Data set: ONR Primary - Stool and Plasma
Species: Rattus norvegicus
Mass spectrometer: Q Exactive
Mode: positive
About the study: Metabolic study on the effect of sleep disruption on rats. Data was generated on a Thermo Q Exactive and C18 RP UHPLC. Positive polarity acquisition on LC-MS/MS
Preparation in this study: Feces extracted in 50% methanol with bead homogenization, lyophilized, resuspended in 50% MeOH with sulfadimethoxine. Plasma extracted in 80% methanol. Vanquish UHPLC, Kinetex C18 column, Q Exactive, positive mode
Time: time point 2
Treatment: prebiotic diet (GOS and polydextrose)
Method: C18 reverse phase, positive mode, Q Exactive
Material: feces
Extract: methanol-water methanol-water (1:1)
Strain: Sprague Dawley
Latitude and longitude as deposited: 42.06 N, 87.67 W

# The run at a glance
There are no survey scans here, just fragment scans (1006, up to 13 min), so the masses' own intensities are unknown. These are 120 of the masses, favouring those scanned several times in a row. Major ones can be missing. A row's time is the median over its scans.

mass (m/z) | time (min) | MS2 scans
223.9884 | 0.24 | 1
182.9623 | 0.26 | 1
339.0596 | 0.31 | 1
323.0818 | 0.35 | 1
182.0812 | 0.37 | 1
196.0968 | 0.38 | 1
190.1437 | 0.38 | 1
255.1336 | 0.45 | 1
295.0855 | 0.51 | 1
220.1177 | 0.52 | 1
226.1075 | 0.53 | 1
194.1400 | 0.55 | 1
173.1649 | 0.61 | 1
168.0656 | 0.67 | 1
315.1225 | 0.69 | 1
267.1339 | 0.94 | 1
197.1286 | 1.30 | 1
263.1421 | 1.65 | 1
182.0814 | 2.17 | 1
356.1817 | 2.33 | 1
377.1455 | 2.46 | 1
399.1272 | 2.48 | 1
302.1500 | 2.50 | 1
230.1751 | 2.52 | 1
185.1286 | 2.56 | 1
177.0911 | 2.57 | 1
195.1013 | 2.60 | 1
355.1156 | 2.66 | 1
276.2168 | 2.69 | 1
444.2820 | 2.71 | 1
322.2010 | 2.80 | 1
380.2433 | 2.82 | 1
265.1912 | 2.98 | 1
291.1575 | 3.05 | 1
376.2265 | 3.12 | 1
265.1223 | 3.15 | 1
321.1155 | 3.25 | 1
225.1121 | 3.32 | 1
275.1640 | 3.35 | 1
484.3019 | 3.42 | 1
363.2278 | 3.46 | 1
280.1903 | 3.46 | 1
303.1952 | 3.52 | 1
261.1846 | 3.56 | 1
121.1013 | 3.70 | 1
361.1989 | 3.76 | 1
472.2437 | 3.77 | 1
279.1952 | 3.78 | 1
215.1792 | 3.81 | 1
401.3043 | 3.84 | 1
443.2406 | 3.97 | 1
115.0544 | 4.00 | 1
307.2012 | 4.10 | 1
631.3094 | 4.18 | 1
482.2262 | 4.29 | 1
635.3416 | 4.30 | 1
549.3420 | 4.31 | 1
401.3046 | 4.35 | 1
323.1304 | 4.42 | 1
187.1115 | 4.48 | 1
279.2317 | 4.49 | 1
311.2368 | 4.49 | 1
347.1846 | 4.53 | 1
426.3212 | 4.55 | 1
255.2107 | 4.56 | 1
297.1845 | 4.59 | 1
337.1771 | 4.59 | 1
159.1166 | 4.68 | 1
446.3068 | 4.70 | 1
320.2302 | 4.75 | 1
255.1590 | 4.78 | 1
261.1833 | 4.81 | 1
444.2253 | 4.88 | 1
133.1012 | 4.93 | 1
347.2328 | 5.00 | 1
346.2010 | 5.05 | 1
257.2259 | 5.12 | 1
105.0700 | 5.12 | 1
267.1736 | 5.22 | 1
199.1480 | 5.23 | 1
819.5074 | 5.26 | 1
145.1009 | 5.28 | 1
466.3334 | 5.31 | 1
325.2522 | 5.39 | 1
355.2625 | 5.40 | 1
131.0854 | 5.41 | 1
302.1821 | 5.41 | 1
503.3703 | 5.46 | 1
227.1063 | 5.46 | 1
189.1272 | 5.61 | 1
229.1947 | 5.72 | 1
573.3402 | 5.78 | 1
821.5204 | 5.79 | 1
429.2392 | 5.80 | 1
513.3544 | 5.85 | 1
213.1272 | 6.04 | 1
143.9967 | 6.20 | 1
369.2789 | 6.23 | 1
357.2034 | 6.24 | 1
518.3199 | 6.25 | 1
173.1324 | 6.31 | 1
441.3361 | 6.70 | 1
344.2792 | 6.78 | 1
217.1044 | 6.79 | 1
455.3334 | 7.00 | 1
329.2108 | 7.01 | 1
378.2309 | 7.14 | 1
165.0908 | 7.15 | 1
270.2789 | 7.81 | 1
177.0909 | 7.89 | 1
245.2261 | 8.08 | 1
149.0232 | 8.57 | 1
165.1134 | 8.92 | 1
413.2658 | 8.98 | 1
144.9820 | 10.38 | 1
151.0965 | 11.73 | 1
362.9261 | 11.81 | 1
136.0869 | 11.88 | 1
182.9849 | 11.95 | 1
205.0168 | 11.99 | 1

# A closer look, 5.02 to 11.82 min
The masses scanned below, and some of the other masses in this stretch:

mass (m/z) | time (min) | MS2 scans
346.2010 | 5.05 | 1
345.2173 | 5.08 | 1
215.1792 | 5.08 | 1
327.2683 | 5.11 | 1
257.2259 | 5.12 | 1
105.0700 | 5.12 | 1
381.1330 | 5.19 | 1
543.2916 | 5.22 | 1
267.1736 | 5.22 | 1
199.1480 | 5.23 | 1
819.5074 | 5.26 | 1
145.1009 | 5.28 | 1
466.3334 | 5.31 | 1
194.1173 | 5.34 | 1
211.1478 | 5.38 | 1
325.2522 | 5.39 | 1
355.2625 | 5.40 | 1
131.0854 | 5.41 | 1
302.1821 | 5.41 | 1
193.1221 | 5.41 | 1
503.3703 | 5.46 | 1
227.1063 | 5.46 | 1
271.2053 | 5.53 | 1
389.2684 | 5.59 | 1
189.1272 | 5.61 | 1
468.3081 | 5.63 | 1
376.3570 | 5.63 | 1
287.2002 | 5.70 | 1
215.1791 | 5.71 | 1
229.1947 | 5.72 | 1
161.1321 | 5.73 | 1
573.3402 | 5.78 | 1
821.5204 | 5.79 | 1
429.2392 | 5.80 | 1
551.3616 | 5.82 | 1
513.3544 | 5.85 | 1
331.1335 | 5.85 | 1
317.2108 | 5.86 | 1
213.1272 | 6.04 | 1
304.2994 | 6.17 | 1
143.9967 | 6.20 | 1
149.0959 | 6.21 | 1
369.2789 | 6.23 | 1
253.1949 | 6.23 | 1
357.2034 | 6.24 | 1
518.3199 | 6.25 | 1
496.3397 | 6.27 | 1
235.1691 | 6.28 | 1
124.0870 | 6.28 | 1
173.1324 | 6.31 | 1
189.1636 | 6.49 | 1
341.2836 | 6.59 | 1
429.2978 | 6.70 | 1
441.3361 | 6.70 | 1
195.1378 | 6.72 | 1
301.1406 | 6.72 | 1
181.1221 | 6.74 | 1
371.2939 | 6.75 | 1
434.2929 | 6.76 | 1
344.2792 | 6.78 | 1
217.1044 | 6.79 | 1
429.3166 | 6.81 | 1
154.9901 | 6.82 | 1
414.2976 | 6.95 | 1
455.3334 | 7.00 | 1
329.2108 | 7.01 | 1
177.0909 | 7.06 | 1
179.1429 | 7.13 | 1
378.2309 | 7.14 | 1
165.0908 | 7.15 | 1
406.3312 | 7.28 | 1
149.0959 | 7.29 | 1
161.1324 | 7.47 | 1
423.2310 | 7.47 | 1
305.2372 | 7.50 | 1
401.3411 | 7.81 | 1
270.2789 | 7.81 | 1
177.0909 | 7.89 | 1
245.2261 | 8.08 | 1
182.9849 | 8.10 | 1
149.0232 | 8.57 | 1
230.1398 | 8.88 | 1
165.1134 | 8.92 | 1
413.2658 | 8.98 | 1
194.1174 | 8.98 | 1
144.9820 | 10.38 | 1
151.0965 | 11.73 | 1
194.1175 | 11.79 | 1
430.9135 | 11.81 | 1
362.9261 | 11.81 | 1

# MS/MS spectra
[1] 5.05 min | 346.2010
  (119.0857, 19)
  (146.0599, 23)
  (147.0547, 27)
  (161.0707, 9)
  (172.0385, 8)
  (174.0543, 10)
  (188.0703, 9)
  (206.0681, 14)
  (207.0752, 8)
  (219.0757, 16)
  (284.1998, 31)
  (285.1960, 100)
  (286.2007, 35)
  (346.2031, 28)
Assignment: Tentative composition C20H28NO4+.

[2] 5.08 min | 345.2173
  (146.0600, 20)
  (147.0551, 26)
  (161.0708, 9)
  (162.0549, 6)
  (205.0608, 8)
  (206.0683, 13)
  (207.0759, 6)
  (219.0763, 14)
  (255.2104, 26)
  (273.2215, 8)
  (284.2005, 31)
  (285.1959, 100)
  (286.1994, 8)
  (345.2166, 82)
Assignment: C20H29N2O3+; most likely C20H28N2O3 as [M+H]+. No structure assigned.
Peak formulas, by exact mass:
146.0600 C9H8NO+
147.0551 C8H7N2O+
161.0708 C9H9N2O+
162.0549 C9H8NO2+
205.0608 C10H9N2O3+
206.0683 C10H10N2O3+•
207.0759 C10H11N2O3+
219.0763 C11H11N2O3+
255.2104 C19H27+ (CH2N2O3 lost)
273.2215 C19H29O+ (CN2O2 lost)
284.2005 C19H26NO+ (CH3NO2 lost)
285.1959 C18H25N2O+ (C2H4O2 lost)
345.2166 C20H29N2O3+ (precursor)

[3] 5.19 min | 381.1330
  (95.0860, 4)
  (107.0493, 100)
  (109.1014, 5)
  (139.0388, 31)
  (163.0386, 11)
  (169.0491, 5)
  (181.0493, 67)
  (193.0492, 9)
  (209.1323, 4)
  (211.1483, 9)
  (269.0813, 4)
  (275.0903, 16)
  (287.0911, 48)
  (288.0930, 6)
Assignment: C22H21O6+; most likely C22H20O6 as [M+H]+. No structure assigned. Class: Diarylheptanoids.
Structure candidates for C22H20O6 [M+H]+, most likely first:
O=C(CCc1ccc(O)cc1)c1c(O)cc(O)c(Cc2ccccc2O)c1O (in silico): 17%
CC(=O)c1c(O)c(Cc2ccccc2O)c(O)c(Cc2ccccc2O)c1O: 4%
something else: 79%
Peak formulas, by exact mass:
107.0493 C7H7O+
109.1014 C8H13+
139.0388 C7H7O3+
163.0386 C9H7O3+
169.0491 C8H9O4+
181.0493 C9H9O4+
193.0492 C10H9O4+
209.1323 C16H17+
269.0813 C16H13O4+
287.0911 C16H15O5+ (C6H6O lost)

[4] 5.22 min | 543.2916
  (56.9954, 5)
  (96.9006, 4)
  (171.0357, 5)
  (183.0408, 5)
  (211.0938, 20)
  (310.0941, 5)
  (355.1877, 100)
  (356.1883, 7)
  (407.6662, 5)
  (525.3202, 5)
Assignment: C29H44NaO8+; most likely C29H44O8 as [M+Na]+. No structure assigned.
Peak formulas, by exact mass:
56.9954 H2NaO2+
211.0938 C9H16NaO4+
355.1877 C20H28NaO4+

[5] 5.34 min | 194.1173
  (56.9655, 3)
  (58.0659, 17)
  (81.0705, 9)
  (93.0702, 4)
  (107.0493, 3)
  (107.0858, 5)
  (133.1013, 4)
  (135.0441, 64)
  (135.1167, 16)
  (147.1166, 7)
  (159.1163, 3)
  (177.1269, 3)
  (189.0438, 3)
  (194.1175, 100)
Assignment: Composition C11H16NO2+; not identified further.
Peak formulas, by exact mass:
58.0659 C3H8N+
81.0705 C6H9+
93.0702 C7H9+
107.0493 C7H7O+ (C4H9NO lost)
107.0858 C8H11+ (C3H5NO2 lost)
133.1013 C10H13+ (CH3NO2 lost)
135.0441 C8H7O2+ (C3H9N lost)
135.1167 C10H15+ (CHNO2 lost)
194.1175 C11H16NO2+ (precursor)

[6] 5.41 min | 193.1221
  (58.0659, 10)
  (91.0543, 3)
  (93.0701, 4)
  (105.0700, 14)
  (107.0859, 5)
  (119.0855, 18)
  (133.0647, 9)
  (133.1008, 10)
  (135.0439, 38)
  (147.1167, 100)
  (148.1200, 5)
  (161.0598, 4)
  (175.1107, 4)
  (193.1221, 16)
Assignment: C12H17O2+; most likely C12H16O2 as [M+H]+. No structure assigned.
Structure candidates for C12H16O2 [M+H]+, most likely first:
Senkyunolide A, CCCCC1OC(=O)C2=C1CCC=C2: 37%
5-methyl-2-oxatricyclo[6.3.1.04,12]dodec-7-en-3-one, CC1CC=C2CCCC3OC(=O)C1C23: 8%
CCC1(C)C2OC(=O)C3C=CCCC321: 3%
something else: 52%
Peak formulas, by exact mass:
105.0700 C8H9+ (C4H8O2 lost)
107.0859 C8H11+ (C4H6O2 lost)
119.0855 C9H11+ (C3H6O2 lost)
133.0647 C9H9O+ (C3H8O lost)
133.1008 C10H13+ (C2H4O2 lost)
135.0439 C8H7O2+ (C4H10 lost)
147.1167 C11H15+ (CH2O2 lost)
193.1221 C12H17O2+ (precursor)

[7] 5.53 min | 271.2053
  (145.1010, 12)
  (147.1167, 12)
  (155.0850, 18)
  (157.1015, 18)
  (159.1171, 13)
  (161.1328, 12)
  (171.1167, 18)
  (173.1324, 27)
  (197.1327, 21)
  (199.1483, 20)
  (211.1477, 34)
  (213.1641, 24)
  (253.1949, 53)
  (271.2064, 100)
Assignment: Composition C19H27O+; not identified further.
Peak formulas, by exact mass:
145.1010 C11H13+
147.1167 C11H15+
155.0850 C12H11+
157.1015 C12H13+
159.1171 C12H15+
161.1328 C12H17+
171.1167 C13H15+
173.1324 C13H17+ (C6H10O lost)
197.1327 C15H17+ (C4H10O lost)
199.1483 C15H19+ (C4H8O lost)
211.1477 C16H19+ (C3H8O lost)
213.1641 C16H21+ (C3H6O lost)
253.1949 C19H25+ (H2O lost)
271.2064 C19H27O+ (precursor)

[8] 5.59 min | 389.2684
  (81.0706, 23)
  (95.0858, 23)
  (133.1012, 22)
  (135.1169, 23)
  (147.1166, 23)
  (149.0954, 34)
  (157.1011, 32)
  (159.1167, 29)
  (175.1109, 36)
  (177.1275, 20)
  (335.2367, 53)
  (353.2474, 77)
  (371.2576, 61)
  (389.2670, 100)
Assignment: C24H37O4+; most likely C24H36O4 as [M+H]+. No structure assigned. Class: Steroids and steroid derivatives.
Structure candidates for C24H36O4 [M+H]+, most likely first:
3,6-Diketocholanic acid, CC(CCC(=O)O)C1CCC2C3CC(=O)C4CC(=O)CCC4(C)C3CCC12C: 10%
3beta-Hydroxy-7-oxochol-5-en-24-oic Acid, CC(CCC(=O)O)C1CCC2C3C(=O)C=C4CC(O)CCC4(C)C3CCC12C: 10%
3beta-Hydroxy-11-oxo-5beta-chol-8-en-24-oic Acid, CC(CCC(=O)O)C1CCC2C3=C(C(=O)CC21C)C1(C)CCC(O)CC1CC3: 5%
something else: 75%
Peak formulas, by exact mass:
81.0706 C6H9+
95.0858 C7H11+
133.1012 C10H13+
135.1169 C10H15+
147.1166 C11H15+
149.0954 C10H13O+
157.1011 C12H13+
159.1167 C12H15+
177.1275 C12H17O+
335.2367 C24H31O+ (3 H2O lost)
353.2474 C24H33O2+ (2 H2O lost)
371.2576 C24H35O3+ (H2O lost)
389.2670 C24H37O4+ (precursor)

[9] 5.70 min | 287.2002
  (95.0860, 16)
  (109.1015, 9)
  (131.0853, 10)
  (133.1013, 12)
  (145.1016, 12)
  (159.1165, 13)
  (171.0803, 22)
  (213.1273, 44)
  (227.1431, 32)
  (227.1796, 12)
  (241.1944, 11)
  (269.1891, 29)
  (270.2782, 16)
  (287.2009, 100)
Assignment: Composition C19H27O2+; not identified further.
Peak formulas, by exact mass:
95.0860 C7H11+
109.1015 C8H13+
131.0853 C10H11+
133.1013 C10H13+
145.1016 C11H13+
159.1165 C12H15+
171.0803 C12H11O+
213.1273 C15H17O+ (C4H10O lost)
227.1431 C16H19O+ (C3H8O lost)
227.1796 C17H23+ (C2H4O2 lost)
241.1944 C18H25+ (CH2O2 lost)
287.2009 C19H27O2+ (precursor)

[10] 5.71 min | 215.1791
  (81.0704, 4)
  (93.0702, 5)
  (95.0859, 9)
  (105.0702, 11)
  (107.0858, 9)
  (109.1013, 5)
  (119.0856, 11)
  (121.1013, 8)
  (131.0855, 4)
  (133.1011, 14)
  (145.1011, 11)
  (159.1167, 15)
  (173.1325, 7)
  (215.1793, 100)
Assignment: Composition C16H23+; not identified further.
Peak formulas, by exact mass:
81.0704 C6H9+
93.0702 C7H9+
95.0859 C7H11+
105.0702 C8H9+
107.0858 C8H11+
109.1013 C8H13+
119.0856 C9H11+ (C7H12 lost)
121.1013 C9H13+ (C7H10 lost)
131.0855 C10H11+ (C6H12 lost)
133.1011 C10H13+ (C6H10 lost)
145.1011 C11H13+ (C5H10 lost)
159.1167 C12H15+ (C4H8 lost)
173.1325 C13H17+ (C3H6 lost)
215.1793 C16H23+ (precursor)

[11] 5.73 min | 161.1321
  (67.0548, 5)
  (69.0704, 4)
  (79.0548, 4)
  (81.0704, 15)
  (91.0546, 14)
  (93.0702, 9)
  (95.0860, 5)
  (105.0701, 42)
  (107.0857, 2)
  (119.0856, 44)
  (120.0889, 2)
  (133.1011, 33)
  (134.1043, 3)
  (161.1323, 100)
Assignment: Composition C12H17+; not identified further.
Peak formulas, by exact mass:
67.0548 C5H7+ (C7H10 lost)
69.0704 C5H9+ (C7H8 lost)
79.0548 C6H7+ (C6H10 lost)
81.0704 C6H9+ (C6H8 lost)
91.0546 C7H7+ (C5H10 lost)
93.0702 C7H9+ (C5H8 lost)
95.0860 C7H11+ (C5H6 lost)
105.0701 C8H9+ (C4H8 lost)
107.0857 C8H11+ (C4H6 lost)
119.0856 C9H11+ (C3H6 lost)
133.1011 C10H13+ (C2H4 lost)
161.1323 C12H17+ (precursor)

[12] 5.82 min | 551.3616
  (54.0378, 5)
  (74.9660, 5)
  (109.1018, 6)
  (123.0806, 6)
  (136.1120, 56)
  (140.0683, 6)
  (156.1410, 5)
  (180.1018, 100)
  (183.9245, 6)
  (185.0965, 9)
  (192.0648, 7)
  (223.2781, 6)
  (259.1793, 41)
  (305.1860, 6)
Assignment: By mass alone: 136.1120 C9H14N+, 123.0806 C8H11O+, 109.1018 C8H13+.

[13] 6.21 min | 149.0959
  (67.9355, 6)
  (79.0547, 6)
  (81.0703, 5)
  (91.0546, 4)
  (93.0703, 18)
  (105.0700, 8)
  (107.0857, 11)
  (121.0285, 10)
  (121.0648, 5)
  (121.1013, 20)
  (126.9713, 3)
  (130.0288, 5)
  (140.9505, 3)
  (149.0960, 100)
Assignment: Composition C10H13O+; not identified further.
Peak formulas, by exact mass:
79.0547 C6H7+ (C4H6O lost)
81.0703 C6H9+ (C4H4O lost)
91.0546 C7H7+ (C3H6O lost)
93.0703 C7H9+ (C3H4O lost)
105.0700 C8H9+ (C2H4O lost)
107.0857 C8H11+ (C2H2O lost)
121.0648 C8H9O+ (C2H4 lost)
121.1013 C9H13+ (CO lost)
149.0960 C10H13O+ (precursor)

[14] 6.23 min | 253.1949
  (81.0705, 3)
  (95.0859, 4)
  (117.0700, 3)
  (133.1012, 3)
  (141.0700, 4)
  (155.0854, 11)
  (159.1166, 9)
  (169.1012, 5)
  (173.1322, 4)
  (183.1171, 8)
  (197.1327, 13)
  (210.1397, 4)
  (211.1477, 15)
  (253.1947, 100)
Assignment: Composition C19H25+; not identified further. May be an in-source fragment.
Peak formulas, by exact mass:
81.0705 C6H9+
95.0859 C7H11+
117.0700 C9H9+
133.1012 C10H13+
141.0700 C11H9+
155.0854 C12H11+ (C7H14 lost)
159.1166 C12H15+ (C7H10 lost)
169.1012 C13H13+ (C6H12 lost)
173.1322 C13H17+ (C6H8 lost)
183.1171 C14H15+ (C5H10 lost)
197.1327 C15H17+ (C4H8 lost)
210.1397 C16H18+•
211.1477 C16H19+ (C3H6 lost)
253.1947 C19H25+ (precursor)

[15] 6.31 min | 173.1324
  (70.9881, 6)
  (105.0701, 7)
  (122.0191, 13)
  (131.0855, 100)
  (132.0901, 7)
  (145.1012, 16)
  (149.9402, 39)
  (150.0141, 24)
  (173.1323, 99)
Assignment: Composition C13H17+; not identified further.
Structure candidates, most likely first:
1,4,4-trimethyl-2,3-dihydronaphthalen-1-ol, CC1(C)CCC(C)(O)c2ccccc21 as [M+H-H2O]+: 17%
1,1,6-Trimethyl-1,2-dihydronaphthalene, Cc1ccc2c(c1)C=CCC2(C)C as [M+H]+: 6%
2-(5,6,7,8-tetrahydronaphthalen-2-yl)propan-2-ol, CC(C)(O)c1ccc2c(c1)CCCC2 as [M+H-H2O]+: 5%
something else: 72%
Peak formulas, by exact mass:
105.0701 C8H9+ (C5H8 lost)
131.0855 C10H11+ (C3H6 lost)
145.1012 C11H13+ (C2H4 lost)
173.1323 C13H17+ (precursor)

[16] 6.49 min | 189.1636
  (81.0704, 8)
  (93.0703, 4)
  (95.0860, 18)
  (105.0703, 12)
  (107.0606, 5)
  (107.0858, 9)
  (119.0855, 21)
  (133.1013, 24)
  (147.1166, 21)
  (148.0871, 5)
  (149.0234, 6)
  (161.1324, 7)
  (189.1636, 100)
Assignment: Composition C14H21+; not identified further.
Peak formulas, by exact mass:
81.0704 C6H9+
93.0703 C7H9+ (C7H12 lost)
95.0860 C7H11+ (C7H10 lost)
105.0703 C8H9+ (C6H12 lost)
107.0858 C8H11+ (C6H10 lost)
119.0855 C9H11+ (C5H10 lost)
133.1013 C10H13+ (C4H8 lost)
147.1166 C11H15+ (C3H6 lost)
161.1324 C12H17+ (C2H4 lost)
189.1636 C14H21+ (precursor)

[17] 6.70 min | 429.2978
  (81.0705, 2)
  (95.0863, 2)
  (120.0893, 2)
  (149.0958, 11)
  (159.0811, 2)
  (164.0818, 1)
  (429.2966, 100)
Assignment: Tentative composition C25H42NaO4+.
Peak formulas, by exact mass:
81.0705 C6H9+
95.0863 C7H11+
149.0958 C10H13O+
159.0811 C11H11O+
429.2966 C25H42NaO4+ (precursor)

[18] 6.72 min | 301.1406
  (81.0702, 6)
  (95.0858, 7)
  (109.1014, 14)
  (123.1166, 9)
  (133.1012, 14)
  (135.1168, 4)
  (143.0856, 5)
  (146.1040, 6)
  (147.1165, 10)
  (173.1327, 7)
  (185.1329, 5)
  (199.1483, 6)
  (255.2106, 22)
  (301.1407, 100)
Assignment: C16H22NaO4+; most likely C16H22O4 as [M+Na]+. No structure assigned.
Structure candidates for C16H22O4 [M+Na]+, most likely first:
Dibutyl phthalate, CCCCOC(=O)c1ccccc1C(=O)OCCCC: 22%
Diisobutyl phthalate, CC(C)COC(=O)c1ccccc1C(=O)OCC(C)C: 8%
Dibutyl terephthalate, CCCCOC(=O)c1ccc(C(=O)OCCCC)cc1: 6%
something else: 64%
Peak formulas, by exact mass:
81.0702 C6H9+
95.0858 C7H11+
109.1014 C8H13+
123.1166 C9H15+
133.1012 C10H13+
135.1168 C10H15+
143.0856 C11H11+
147.1165 C11H15+
173.1327 C13H17+
185.1329 C14H17+
199.1483 C15H19+
301.1407 C16H22NaO4+ (precursor)

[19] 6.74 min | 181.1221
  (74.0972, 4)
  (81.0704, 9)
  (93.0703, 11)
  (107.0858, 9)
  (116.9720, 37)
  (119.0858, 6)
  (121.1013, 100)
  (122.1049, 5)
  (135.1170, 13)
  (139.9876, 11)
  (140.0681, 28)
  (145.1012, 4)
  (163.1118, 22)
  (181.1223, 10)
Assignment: C11H17O2+; most likely C11H16O2 as [M+H]+. No structure assigned.
Peak formulas, by exact mass:
81.0704 C6H9+
93.0703 C7H9+ (C4H8O2 lost)
107.0858 C8H11+ (C3H6O2 lost)
119.0858 C9H11+ (C2H6O2 lost)
121.1013 C9H13+ (C2H4O2 lost)
135.1170 C10H15+ (CH2O2 lost)
145.1012 C11H13+ (2 H2O lost)
163.1118 C11H15O+ (H2O lost)
181.1223 C11H17O2+ (precursor)

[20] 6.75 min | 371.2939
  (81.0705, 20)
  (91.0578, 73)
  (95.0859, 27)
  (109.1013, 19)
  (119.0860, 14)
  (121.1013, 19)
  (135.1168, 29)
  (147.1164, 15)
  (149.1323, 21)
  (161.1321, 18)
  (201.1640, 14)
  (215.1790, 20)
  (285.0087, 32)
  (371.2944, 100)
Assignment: Composition C25H39O2+; not identified further. Class: Steroids and steroid derivatives.
Peak formulas, by exact mass:
81.0705 C6H9+
95.0859 C7H11+
109.1013 C8H13+
119.0860 C9H11+
121.1013 C9H13+
135.1168 C10H15+
147.1164 C11H15+
149.1323 C11H17+
161.1321 C12H17+
201.1640 C15H21+
215.1790 C16H23+
371.2944 C25H39O2+ (precursor)

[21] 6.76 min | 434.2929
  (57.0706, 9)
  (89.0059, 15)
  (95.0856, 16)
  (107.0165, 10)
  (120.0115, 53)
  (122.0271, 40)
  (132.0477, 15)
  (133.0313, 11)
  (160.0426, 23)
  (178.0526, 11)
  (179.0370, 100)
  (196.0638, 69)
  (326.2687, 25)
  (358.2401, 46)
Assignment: [M+H]+ of C22H43NO5S; a weak lead is CCCCCCCCCCCCCCCC(=O)NC(CSCC(O)CO)C(=O)O or something close to it. Class: Carboxylic acids and derivatives.
Peak formulas, by exact mass:
57.0706 C4H9+
89.0059 C3H5OS+
95.0856 C7H11+
107.0165 C3H7O2S+
120.0115 C3H6NO2S+
122.0271 C3H8NO2S+
132.0477 C5H10NOS+
133.0313 C5H9O2S+
160.0426 C6H10NO2S+
178.0526 C6H12NO3S+
179.0370 C6H11O4S+
196.0638 C6H14NO4S+
326.2687 C19H36NO3+

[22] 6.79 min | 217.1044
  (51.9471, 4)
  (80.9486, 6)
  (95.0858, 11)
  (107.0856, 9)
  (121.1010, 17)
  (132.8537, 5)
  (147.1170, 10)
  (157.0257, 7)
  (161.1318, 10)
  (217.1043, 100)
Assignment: By mass alone: 107.0856 C8H11+.

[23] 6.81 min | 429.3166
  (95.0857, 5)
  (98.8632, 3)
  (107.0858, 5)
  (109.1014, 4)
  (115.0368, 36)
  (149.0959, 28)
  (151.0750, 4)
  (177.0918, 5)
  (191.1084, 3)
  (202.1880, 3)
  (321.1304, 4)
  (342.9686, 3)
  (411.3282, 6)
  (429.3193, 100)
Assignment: Tentative composition C22H46NaO6+.
Peak formulas, by exact mass:
95.0857 C7H11+
107.0858 C8H11+
109.1014 C8H13+
115.0368 C3H8NaO3+
149.0959 C10H13O+
151.0750 C9H11O2+
429.3193 C22H46NaO6+ (precursor)

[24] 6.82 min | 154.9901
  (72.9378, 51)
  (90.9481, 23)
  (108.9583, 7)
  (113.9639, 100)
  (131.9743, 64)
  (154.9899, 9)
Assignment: Likely inorganic or metal-containing ion.

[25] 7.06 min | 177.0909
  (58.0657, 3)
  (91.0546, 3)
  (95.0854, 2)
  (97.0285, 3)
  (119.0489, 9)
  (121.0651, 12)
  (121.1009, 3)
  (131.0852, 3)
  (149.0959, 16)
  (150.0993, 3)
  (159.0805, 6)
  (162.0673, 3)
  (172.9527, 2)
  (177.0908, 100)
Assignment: Composition C11H13O2+; not identified further.
Peak formulas, by exact mass:
91.0546 C7H7+ (C4H6O2 lost)
95.0854 C7H11+ (C4H2O2 lost)
97.0285 C5H5O2+ (C6H8 lost)
119.0489 C8H7O+ (C3H6O lost)
121.0651 C8H9O+ (C3H4O lost)
121.1009 C9H13+ (C2O2 lost)
131.0852 C10H11+ (CH2O2 lost)
149.0959 C10H13O+ (CO lost)
159.0805 C11H11O+ (H2O lost)
162.0673 C10H10O2+•
177.0908 C11H13O2+ (precursor)

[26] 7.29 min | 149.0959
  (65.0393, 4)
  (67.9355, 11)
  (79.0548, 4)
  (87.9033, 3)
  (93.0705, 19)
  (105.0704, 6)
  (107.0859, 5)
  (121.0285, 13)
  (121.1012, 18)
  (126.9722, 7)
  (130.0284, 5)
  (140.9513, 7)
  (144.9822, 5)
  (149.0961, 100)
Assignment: Composition C10H13O+; not identified further.
Peak formulas, by exact mass:
65.0393 C5H5+ (C5H8O lost)
79.0548 C6H7+ (C4H6O lost)
93.0705 C7H9+ (C3H4O lost)
105.0704 C8H9+ (C2H4O lost)
107.0859 C8H11+ (C2H2O lost)
121.1012 C9H13+ (CO lost)
149.0961 C10H13O+ (precursor)

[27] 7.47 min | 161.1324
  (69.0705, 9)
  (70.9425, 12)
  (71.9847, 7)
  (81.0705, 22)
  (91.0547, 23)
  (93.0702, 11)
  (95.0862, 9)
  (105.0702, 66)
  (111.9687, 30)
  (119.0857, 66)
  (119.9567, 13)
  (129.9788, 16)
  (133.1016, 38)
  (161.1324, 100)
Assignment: Composition C12H17+; not identified further.
Structure candidates for C12H18O [M+H-H2O]+, most likely first:
CC1(C)C2CC=C(C3(O)CC3)C1C2: 11%
2-ethenyl-6-ethylidenebicyclo[2.2.2]octan-2-ol, C=CC1(O)CC2CCC1C(=CC)C2: 8%
something else: 81%
Peak formulas, by exact mass:
69.0705 C5H9+ (C7H8 lost)
81.0705 C6H9+ (C6H8 lost)
91.0547 C7H7+ (C5H10 lost)
93.0702 C7H9+ (C5H8 lost)
95.0862 C7H11+ (C5H6 lost)
105.0702 C8H9+ (C4H8 lost)
119.0857 C9H11+ (C3H6 lost)
133.1016 C10H13+ (C2H4 lost)
161.1324 C12H17+ (precursor)

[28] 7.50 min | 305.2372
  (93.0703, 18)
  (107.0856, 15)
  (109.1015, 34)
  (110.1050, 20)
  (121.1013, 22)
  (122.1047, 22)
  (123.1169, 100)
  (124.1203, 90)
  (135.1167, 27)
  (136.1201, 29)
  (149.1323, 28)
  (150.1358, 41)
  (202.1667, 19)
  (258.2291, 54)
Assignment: By mass alone: 93.0703 C7H9+.

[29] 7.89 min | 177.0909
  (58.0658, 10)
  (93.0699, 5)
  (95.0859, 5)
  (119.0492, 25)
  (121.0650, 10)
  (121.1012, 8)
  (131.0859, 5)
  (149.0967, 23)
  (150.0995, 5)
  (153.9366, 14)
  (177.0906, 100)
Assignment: Composition C11H13O2+; not identified further.
Peak formulas, by exact mass:
93.0699 C7H9+ (C4H4O2 lost)
95.0859 C7H11+ (C4H2O2 lost)
119.0492 C8H7O+ (C3H6O lost)
121.0650 C8H9O+ (C3H4O lost)
121.1012 C9H13+ (C2O2 lost)
131.0859 C10H11+ (CH2O2 lost)
149.0967 C10H13O+ (CO lost)
177.0906 C11H13O2+ (precursor)

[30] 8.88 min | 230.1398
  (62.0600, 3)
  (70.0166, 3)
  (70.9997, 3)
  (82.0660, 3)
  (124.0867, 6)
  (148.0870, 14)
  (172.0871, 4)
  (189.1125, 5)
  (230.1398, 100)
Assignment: Composition C12H16N5+; not identified further. Class: Diazines.
Peak formulas, by exact mass:
82.0660 C5H8N+
124.0867 C6H10N3+
148.0870 C8H10N3+ (C4H6N2 lost)
172.0871 C10H10N3+ (C2H6N2 lost)
230.1398 C12H16N5+ (precursor)

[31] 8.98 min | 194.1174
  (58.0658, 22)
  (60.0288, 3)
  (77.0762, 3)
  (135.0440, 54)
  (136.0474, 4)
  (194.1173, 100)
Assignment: C11H16NO2+; most likely C11H15NO2 as [M+H]+. No structure assigned.
Structure candidates for C11H15NO2 [M+H]+, most likely first:
1,3-Benzodioxolylbutanamine, CCC(N)Cc1ccc2c(c1)OCO2: 24%
something else: 76%
Peak formulas, by exact mass:
58.0658 C3H8N+
135.0440 C8H7O2+ (C3H9N lost)
194.1173 C11H16NO2+ (precursor)

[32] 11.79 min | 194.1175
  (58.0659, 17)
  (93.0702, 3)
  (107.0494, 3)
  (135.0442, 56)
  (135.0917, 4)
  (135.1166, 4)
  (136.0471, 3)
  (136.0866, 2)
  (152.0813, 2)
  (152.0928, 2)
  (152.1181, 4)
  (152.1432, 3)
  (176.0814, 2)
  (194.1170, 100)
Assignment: Composition C11H16NO2+; not identified further.
Structure candidates for C11H16NO2 [M]+, most likely first:
(4-carboxyphenyl)methyl-trimethylazanium, C[N+](C)(C)Cc1ccc(C(=O)O)cc1: 38%
something else: 62%
Peak formulas, by exact mass:
58.0659 C3H8N+
93.0702 C7H9+
107.0494 C7H7O+ (C4H9NO lost)
135.0442 C8H7O2+ (C3H9N lost)
135.1166 C10H15+ (CHNO2 lost)
194.1170 C11H16NO2+ (precursor)

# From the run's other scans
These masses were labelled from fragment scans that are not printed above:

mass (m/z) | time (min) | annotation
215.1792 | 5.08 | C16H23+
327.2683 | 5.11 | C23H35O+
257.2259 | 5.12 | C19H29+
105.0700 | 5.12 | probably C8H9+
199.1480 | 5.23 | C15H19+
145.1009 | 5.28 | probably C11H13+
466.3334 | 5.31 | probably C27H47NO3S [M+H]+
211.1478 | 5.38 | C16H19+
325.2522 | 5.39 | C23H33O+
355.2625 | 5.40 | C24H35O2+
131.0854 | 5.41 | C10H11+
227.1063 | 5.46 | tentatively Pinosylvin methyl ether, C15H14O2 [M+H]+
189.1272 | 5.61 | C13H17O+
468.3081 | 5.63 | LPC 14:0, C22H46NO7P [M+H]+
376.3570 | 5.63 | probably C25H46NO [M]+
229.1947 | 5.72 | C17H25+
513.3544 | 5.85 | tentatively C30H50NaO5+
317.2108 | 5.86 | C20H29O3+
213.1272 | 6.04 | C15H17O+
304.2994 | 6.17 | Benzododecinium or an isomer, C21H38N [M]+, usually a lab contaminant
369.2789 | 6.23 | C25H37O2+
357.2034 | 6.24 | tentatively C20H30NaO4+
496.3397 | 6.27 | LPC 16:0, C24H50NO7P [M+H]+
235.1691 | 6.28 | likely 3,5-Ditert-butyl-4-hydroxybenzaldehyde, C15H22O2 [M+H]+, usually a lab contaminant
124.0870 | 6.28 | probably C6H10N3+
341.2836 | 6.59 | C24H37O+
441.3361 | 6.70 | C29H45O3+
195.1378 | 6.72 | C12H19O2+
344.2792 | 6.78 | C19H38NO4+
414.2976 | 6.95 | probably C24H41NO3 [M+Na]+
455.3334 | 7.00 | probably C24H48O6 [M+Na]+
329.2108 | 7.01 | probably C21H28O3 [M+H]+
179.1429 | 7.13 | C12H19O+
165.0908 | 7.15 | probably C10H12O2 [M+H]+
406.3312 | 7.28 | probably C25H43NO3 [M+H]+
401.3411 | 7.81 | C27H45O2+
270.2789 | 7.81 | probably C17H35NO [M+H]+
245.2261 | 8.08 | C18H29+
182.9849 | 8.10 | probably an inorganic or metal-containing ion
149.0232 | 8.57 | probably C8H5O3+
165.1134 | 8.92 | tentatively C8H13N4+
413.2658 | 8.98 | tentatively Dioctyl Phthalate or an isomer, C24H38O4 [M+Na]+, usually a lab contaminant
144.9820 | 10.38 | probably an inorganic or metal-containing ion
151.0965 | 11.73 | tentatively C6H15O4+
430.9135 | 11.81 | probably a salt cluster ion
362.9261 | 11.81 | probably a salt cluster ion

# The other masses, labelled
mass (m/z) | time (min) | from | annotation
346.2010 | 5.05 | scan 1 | tentatively C20H28NO4+
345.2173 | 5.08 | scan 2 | probably C20H28N2O3 [M+H]+
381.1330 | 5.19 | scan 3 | probably C22H20O6 [M+H]+
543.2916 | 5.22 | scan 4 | probably C29H44O8 [M+Na]+
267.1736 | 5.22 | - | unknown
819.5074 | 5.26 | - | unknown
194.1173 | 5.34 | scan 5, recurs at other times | C11H16NO2+ (perhaps background, or a peak's tail)
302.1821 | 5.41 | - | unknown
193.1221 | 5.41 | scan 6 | probably C12H16O2 [M+H]+
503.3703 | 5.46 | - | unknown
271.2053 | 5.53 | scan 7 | C19H27O+
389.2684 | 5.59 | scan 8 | probably C24H36O4 [M+H]+
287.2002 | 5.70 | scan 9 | C19H27O2+
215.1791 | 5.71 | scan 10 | C16H23+
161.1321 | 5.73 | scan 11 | C12H17+
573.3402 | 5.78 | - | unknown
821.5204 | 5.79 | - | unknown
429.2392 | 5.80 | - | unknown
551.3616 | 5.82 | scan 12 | unknown
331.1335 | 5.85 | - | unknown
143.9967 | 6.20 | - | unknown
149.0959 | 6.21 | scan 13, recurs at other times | C10H13O+ (perhaps background, or a peak's tail)
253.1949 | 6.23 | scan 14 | C19H25+
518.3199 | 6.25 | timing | probably [M+Na]+ of the molecule that gives 496.3397 (LPC 16:0)
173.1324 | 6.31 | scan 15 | C13H17+
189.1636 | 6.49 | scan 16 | C14H21+
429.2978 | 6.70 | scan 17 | tentatively C25H42NaO4+
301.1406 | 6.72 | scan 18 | probably C16H22O4 [M+Na]+
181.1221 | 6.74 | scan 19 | probably C11H16O2 [M+H]+
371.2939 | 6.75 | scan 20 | C25H39O2+
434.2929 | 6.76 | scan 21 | tentatively CCCCCCCCCCCCCCCC(=O)NC(CSCC(O)CO)C(=O)O or an isomer, C22H43NO5S [M+H]+
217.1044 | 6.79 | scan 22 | unknown
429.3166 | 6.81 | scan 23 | tentatively C22H46NaO6+
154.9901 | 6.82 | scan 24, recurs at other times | probably an inorganic or metal-containing ion (perhaps background, or a peak's tail)
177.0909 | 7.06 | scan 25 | C11H13O2+
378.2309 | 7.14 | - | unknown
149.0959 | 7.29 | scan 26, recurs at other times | C10H13O+ (perhaps background, or a peak's tail)
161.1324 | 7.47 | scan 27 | C12H17+
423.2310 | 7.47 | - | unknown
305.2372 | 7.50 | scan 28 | unknown
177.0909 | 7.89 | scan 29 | C11H13O2+
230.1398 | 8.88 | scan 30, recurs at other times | C12H16N5+ (perhaps background, or a peak's tail)
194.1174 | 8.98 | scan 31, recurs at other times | probably C11H15NO2 [M+H]+ (perhaps background, or a peak's tail)
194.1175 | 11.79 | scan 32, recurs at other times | C11H16NO2+ (perhaps background, or a peak's tail)

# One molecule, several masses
- At 6.27 min, 2 masses probably come from one molecule, LPC 16:0 (C24H50NO7P): 496.3397 [M+H]+ and 518.3199 [M+Na]+.